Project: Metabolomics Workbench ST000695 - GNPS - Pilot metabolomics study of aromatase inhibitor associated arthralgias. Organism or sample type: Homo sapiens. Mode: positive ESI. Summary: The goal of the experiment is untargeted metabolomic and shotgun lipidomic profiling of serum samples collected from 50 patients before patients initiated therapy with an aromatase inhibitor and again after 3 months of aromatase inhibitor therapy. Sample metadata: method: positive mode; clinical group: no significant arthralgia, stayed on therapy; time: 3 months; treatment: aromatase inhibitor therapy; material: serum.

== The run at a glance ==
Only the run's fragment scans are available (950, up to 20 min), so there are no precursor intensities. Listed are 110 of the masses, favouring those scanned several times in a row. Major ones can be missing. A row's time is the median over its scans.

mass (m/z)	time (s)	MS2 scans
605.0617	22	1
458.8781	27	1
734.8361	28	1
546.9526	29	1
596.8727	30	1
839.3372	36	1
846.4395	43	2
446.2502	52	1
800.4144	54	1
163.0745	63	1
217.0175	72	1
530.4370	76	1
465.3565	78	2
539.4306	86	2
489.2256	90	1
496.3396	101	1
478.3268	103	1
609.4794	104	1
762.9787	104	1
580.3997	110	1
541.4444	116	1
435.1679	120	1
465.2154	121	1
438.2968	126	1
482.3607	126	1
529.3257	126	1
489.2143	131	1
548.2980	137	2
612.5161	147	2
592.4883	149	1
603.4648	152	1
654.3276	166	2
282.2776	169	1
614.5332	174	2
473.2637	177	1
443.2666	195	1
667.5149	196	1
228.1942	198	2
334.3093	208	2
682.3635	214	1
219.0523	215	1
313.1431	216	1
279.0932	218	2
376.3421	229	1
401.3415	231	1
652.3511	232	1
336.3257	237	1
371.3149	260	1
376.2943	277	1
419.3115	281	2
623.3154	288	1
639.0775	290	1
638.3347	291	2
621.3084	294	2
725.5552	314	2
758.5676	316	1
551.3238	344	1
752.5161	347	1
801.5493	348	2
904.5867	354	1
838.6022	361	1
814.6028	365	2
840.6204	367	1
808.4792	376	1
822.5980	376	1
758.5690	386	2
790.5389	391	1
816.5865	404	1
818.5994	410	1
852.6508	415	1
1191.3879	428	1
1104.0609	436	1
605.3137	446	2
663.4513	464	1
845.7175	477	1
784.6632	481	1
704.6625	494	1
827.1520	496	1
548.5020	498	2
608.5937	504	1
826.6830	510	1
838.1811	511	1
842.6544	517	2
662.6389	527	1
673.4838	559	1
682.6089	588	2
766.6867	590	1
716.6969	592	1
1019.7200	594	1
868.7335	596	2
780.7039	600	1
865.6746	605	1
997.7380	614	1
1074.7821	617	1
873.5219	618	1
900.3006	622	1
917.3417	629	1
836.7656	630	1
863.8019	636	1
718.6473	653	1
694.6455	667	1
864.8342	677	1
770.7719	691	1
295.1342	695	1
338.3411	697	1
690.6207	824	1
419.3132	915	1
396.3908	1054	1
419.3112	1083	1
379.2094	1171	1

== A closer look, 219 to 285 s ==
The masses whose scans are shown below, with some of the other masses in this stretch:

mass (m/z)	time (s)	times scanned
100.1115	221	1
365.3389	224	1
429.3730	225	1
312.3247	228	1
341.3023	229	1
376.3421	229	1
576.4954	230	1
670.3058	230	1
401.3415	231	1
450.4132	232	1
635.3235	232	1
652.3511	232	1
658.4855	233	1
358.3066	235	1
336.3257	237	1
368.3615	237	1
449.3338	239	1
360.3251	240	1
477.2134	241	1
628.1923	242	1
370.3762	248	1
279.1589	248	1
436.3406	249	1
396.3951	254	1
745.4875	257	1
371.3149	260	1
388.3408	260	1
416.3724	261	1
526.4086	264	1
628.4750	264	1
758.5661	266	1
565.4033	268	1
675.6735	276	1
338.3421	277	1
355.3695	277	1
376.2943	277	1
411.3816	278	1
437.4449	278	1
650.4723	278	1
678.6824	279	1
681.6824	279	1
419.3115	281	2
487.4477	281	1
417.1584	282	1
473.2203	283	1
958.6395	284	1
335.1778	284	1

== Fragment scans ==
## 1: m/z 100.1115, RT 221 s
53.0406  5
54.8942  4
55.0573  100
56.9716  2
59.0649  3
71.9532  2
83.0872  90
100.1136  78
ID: Ion formula probably C6H14N+. The call may need more than this one scan.

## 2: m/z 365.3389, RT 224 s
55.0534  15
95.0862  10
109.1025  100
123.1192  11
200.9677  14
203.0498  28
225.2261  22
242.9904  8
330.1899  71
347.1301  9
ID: Ion formula probably C24H45O2+.

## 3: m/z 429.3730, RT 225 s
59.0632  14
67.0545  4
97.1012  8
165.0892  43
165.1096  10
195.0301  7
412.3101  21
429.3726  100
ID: Ion formula probably C29H49O2+. This scan alone may not settle the call.

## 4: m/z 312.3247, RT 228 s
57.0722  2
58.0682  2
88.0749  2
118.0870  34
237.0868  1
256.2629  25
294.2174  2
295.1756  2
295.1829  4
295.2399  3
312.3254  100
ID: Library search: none. No formula scored well. Mass differences fit C4H8 to 256.2629. Fragments with one fitting formula: 88.0749 C4H10NO+.

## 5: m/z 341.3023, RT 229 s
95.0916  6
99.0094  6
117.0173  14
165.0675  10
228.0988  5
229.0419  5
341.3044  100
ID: Ion formula probably C21H41O3+. This scan alone may not settle the call.

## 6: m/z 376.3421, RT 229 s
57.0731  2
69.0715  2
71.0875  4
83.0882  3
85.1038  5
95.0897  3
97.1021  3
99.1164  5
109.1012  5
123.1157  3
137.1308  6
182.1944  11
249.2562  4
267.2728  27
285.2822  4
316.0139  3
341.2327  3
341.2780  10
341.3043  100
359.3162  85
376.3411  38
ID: Ion formula probably C21H46NO4+. This ion alone may not settle the call.
Peaks: 99.1164 C7H15+ | 109.1012 C8H13+ | 341.3043 C21H41O3+ (loss of H2O + NH3) | 359.3162 C21H43O4+ (loss of NH3) | 376.3411 C21H46NO4+ precursor

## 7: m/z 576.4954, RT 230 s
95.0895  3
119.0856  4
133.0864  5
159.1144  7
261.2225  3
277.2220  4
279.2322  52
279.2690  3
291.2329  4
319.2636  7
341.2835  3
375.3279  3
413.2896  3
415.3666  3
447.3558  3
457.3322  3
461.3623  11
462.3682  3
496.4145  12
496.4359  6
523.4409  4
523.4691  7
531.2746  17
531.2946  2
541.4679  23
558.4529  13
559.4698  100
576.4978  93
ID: C36H66NO4+; most likely C36H62O4 as [M+NH4]+. No structure assigned.
Peaks: 279.2322 C18H31O2+ | 319.2636 C21H35O2+ | 461.3623 C29H49O4+ | 496.4145 C33H54NO2+ | 496.4359 C30H58NO4+ (loss of C6H8) | 559.4698 C36H63O4+ (loss of NH3) | 576.4978 C36H66NO4+ precursor

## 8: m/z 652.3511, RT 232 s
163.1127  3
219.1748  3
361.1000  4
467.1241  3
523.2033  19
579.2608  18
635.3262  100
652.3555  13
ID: Ion formula probably C34H56NO7P2+.
Peaks: 523.2033 C26H37O7P2+ | 635.3262 C34H53O7P2+ (loss of NH3) | 652.3555 C34H56NO7P2+ precursor

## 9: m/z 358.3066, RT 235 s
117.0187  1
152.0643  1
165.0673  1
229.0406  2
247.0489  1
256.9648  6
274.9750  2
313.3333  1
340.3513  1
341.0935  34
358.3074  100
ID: The ion is C22H41NNaO+. This ion alone may not settle the call.

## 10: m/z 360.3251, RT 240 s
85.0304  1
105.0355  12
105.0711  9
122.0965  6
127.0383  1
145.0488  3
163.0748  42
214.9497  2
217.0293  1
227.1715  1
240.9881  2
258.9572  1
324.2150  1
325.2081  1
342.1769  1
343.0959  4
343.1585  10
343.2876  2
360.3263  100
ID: The ion is C24H42NO+.

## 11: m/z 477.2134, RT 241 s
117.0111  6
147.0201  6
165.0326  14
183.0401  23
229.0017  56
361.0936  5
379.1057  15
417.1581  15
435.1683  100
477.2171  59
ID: Ion formula probably C22H39O7P2+.
Peaks: 147.0201 C5H8O3P+ | 165.0326 C5H10O4P+ | 229.0017 C5H11O6P2+ | 379.1057 C15H25O7P2+ (loss of C7H14) | 417.1581 C19H31O6P2+ (loss of C3H8O) | 435.1683 C19H33O7P2+ (loss of C3H6) | 477.2171 C22H39O7P2+ precursor

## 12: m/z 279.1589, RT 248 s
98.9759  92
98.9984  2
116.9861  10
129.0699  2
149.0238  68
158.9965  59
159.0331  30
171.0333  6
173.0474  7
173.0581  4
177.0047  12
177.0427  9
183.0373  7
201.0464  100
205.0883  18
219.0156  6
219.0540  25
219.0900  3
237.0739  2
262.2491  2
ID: Ion formula probably C16H23O4+. May be an in-source fragment. Some main peaks are unassigned, so the spectrum may be mixed.

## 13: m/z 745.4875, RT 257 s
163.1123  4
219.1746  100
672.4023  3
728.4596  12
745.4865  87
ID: Tentatively CC(C)(C)c1cc(Cn2c(=O)n(Cc3cc(C(C)(C)C)c(O)c(C(C)(C)C)c3)c(=O)n(Cc3cc(C(C)(C)C)c(O)c(C(C)(C)C)c3)c2=O)ccc1O (C44H61N3O6, [M+NH4]+).
Possible structures for C44H61N3O6 [M+NH4]+ (probability): CC(C)(C)c1cc(Cn2c(=O)n(Cc3cc(C(C)(C)C)c(O)c(C(C)(C)C)c3)c(=O)n(Cc3cc(C(C)(C)C)c(O)c(C(C)(C)C)c3)c2=O)ccc1O 67% | something else 33%
Peaks: 163.1123 C11H15O+ | 219.1746 C15H23O+ | 745.4865 C44H65N4O6+ precursor

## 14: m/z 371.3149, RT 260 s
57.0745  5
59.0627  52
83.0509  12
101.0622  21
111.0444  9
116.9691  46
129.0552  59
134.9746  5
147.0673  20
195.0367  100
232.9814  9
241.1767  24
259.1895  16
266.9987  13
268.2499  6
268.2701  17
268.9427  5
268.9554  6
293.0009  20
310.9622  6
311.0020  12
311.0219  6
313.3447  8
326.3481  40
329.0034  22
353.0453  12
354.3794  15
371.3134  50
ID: The ion is C22H43O4+. This scan alone may not settle the call. Some main peaks are unassigned, so the spectrum may be mixed.

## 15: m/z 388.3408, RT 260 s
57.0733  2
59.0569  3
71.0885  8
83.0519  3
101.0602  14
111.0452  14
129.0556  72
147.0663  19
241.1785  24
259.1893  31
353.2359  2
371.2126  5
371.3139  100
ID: The ion is C22H46NO4+. This ion alone may not settle the call.
Peaks: 101.0602 C5H9O2+ | 111.0452 C6H7O2+ | 129.0556 C6H9O3+ | 147.0663 C6H11O4+ | 259.1893 C14H27O4+

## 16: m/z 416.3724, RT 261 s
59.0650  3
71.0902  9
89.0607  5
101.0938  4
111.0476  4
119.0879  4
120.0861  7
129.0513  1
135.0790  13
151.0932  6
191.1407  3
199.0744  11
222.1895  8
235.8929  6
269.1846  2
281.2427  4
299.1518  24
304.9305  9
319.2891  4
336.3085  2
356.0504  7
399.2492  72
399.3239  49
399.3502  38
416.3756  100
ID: Ion formula probably C24H50NO4+.

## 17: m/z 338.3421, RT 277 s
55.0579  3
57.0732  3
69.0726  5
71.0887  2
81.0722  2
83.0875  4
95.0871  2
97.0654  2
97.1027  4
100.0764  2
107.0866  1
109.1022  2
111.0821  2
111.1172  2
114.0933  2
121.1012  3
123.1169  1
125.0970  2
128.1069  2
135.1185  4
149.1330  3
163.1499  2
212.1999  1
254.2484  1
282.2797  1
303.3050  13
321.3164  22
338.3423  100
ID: The ion is C22H44NO+. This scan alone may not settle the call.
Peaks: 97.0654 C6H9O+ | 100.0764 C5H10NO+ | 107.0866 C8H11+ | 109.1022 C8H13+ | 111.1172 C8H15+ | 121.1012 C9H13+ | 123.1169 C9H15+ | 125.0970 C8H13O+ | 128.1069 C7H14NO+ | 149.1330 C11H17+ | 254.2484 C16H32NO+ (loss of C6H12) | 282.2797 C18H36NO+ (loss of C4H8) | 303.3050 C22H39+ (loss of H2O + NH3) | 321.3164 C22H41O+ (loss of NH3) | 338.3423 C22H44NO+ precursor

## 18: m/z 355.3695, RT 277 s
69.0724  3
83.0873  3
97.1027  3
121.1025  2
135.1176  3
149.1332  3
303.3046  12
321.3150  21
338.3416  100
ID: Ion formula probably C22H47N2O+.
Peaks: 338.3416 C22H44NO+ (loss of NH3)

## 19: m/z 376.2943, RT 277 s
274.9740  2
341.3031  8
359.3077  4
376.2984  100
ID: Ion formula probably C22H43KNO+. This ion alone may not settle the call.

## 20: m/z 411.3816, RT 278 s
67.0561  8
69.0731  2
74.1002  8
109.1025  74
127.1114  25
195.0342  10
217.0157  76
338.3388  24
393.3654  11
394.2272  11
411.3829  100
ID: The ion is C26H51O3+. This scan alone may not settle the call.

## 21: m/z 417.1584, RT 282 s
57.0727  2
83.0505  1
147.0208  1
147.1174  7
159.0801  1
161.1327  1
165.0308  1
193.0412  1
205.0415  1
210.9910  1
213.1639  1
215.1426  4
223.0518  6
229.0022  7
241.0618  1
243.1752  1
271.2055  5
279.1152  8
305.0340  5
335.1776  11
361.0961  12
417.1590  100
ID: Likely CC(C)(C)c1ccc(OP2OCC3(COP(O)OC3)CO2)c(C(C)(C)C)c1 (C19H30O6P2, [M+H]+).
Possible structures for C19H30O6P2 [M+H]+ (probability): CC(C)(C)c1ccc(OP2OCC3(COP(O)OC3)CO2)c(C(C)(C)C)c1 79% | something else 21%
Peaks: 147.0208 C5H8O3P+ | 147.1174 C11H15+ | 159.0801 C11H11O+ | 161.1327 C12H17+ | 213.1639 C16H21+ | 215.1426 C15H19O+ | 223.0518 C11H12O3P+ | 229.0022 C5H11O6P2+ (*OP1OCC2(COP(O)OC2)CO1) | 243.1752 C17H23O+ | 279.1152 C15H20O3P+ | 305.0340 C11H15O6P2+ | 335.1776 C19H28O3P+ (loss of H3O3P) | 361.0961 C15H23O6P2+ (loss of C4H8) | 417.1590 C19H31O6P2+ precursor

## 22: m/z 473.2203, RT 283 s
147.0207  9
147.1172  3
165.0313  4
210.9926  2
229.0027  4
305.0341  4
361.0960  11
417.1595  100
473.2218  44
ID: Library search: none. Candidate ion formulas, none certain: C23H39O6P2+ 0.23. Mass differences fit C4H8 to 417.1595.

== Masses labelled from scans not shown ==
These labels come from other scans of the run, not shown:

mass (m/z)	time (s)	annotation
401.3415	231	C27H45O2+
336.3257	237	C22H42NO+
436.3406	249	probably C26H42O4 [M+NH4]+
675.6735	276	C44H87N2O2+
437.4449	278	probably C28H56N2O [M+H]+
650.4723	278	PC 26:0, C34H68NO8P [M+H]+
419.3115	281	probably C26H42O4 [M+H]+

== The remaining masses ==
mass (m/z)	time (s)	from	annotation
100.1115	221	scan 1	tentatively C6H14N+
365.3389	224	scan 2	tentatively C24H45O2+
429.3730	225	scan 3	tentatively C29H49O2+
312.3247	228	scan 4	unknown
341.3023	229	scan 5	tentatively C21H41O3+
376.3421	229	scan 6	tentatively C21H46NO4+
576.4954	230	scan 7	probably C36H62O4 [M+NH4]+
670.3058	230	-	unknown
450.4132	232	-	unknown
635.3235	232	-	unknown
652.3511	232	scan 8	tentatively C34H56NO7P2+
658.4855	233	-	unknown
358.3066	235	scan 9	probably C22H41NNaO+
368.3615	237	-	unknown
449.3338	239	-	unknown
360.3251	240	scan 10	probably C24H42NO+
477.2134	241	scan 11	tentatively C22H39O7P2+
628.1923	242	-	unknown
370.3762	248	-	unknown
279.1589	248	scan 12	tentatively C16H23O4+ (the spectrum may be mixed)
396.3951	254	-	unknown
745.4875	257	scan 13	tentatively CC(C)(C)c1cc(Cn2c(=O)n(Cc3cc(C(C)(C)C)c(O)c(C(C)(C)C)c3)c(=O)n(Cc3cc(C(C)(C)C)c(O)c(C(C)(C)C)c3)c2=O)ccc1O, C44H61N3O6 [M+NH4]+, usually a lab contaminant
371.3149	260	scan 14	probably C22H43O4+ (the spectrum may be mixed)
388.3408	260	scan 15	probably C22H46NO4+
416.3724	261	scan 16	tentatively C24H50NO4+
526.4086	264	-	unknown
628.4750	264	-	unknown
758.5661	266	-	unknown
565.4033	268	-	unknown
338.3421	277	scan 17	probably C22H44NO+
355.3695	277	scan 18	tentatively C22H47N2O+
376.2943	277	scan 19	tentatively C22H43KNO+
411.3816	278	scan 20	probably C26H51O3+
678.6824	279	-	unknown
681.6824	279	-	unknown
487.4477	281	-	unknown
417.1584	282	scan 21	likely CC(C)(C)c1ccc(OP2OCC3(COP(O)OC3)CO2)c(C(C)(C)C)c1, C19H30O6P2 [M+H]+, usually a lab contaminant
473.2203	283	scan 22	unknown
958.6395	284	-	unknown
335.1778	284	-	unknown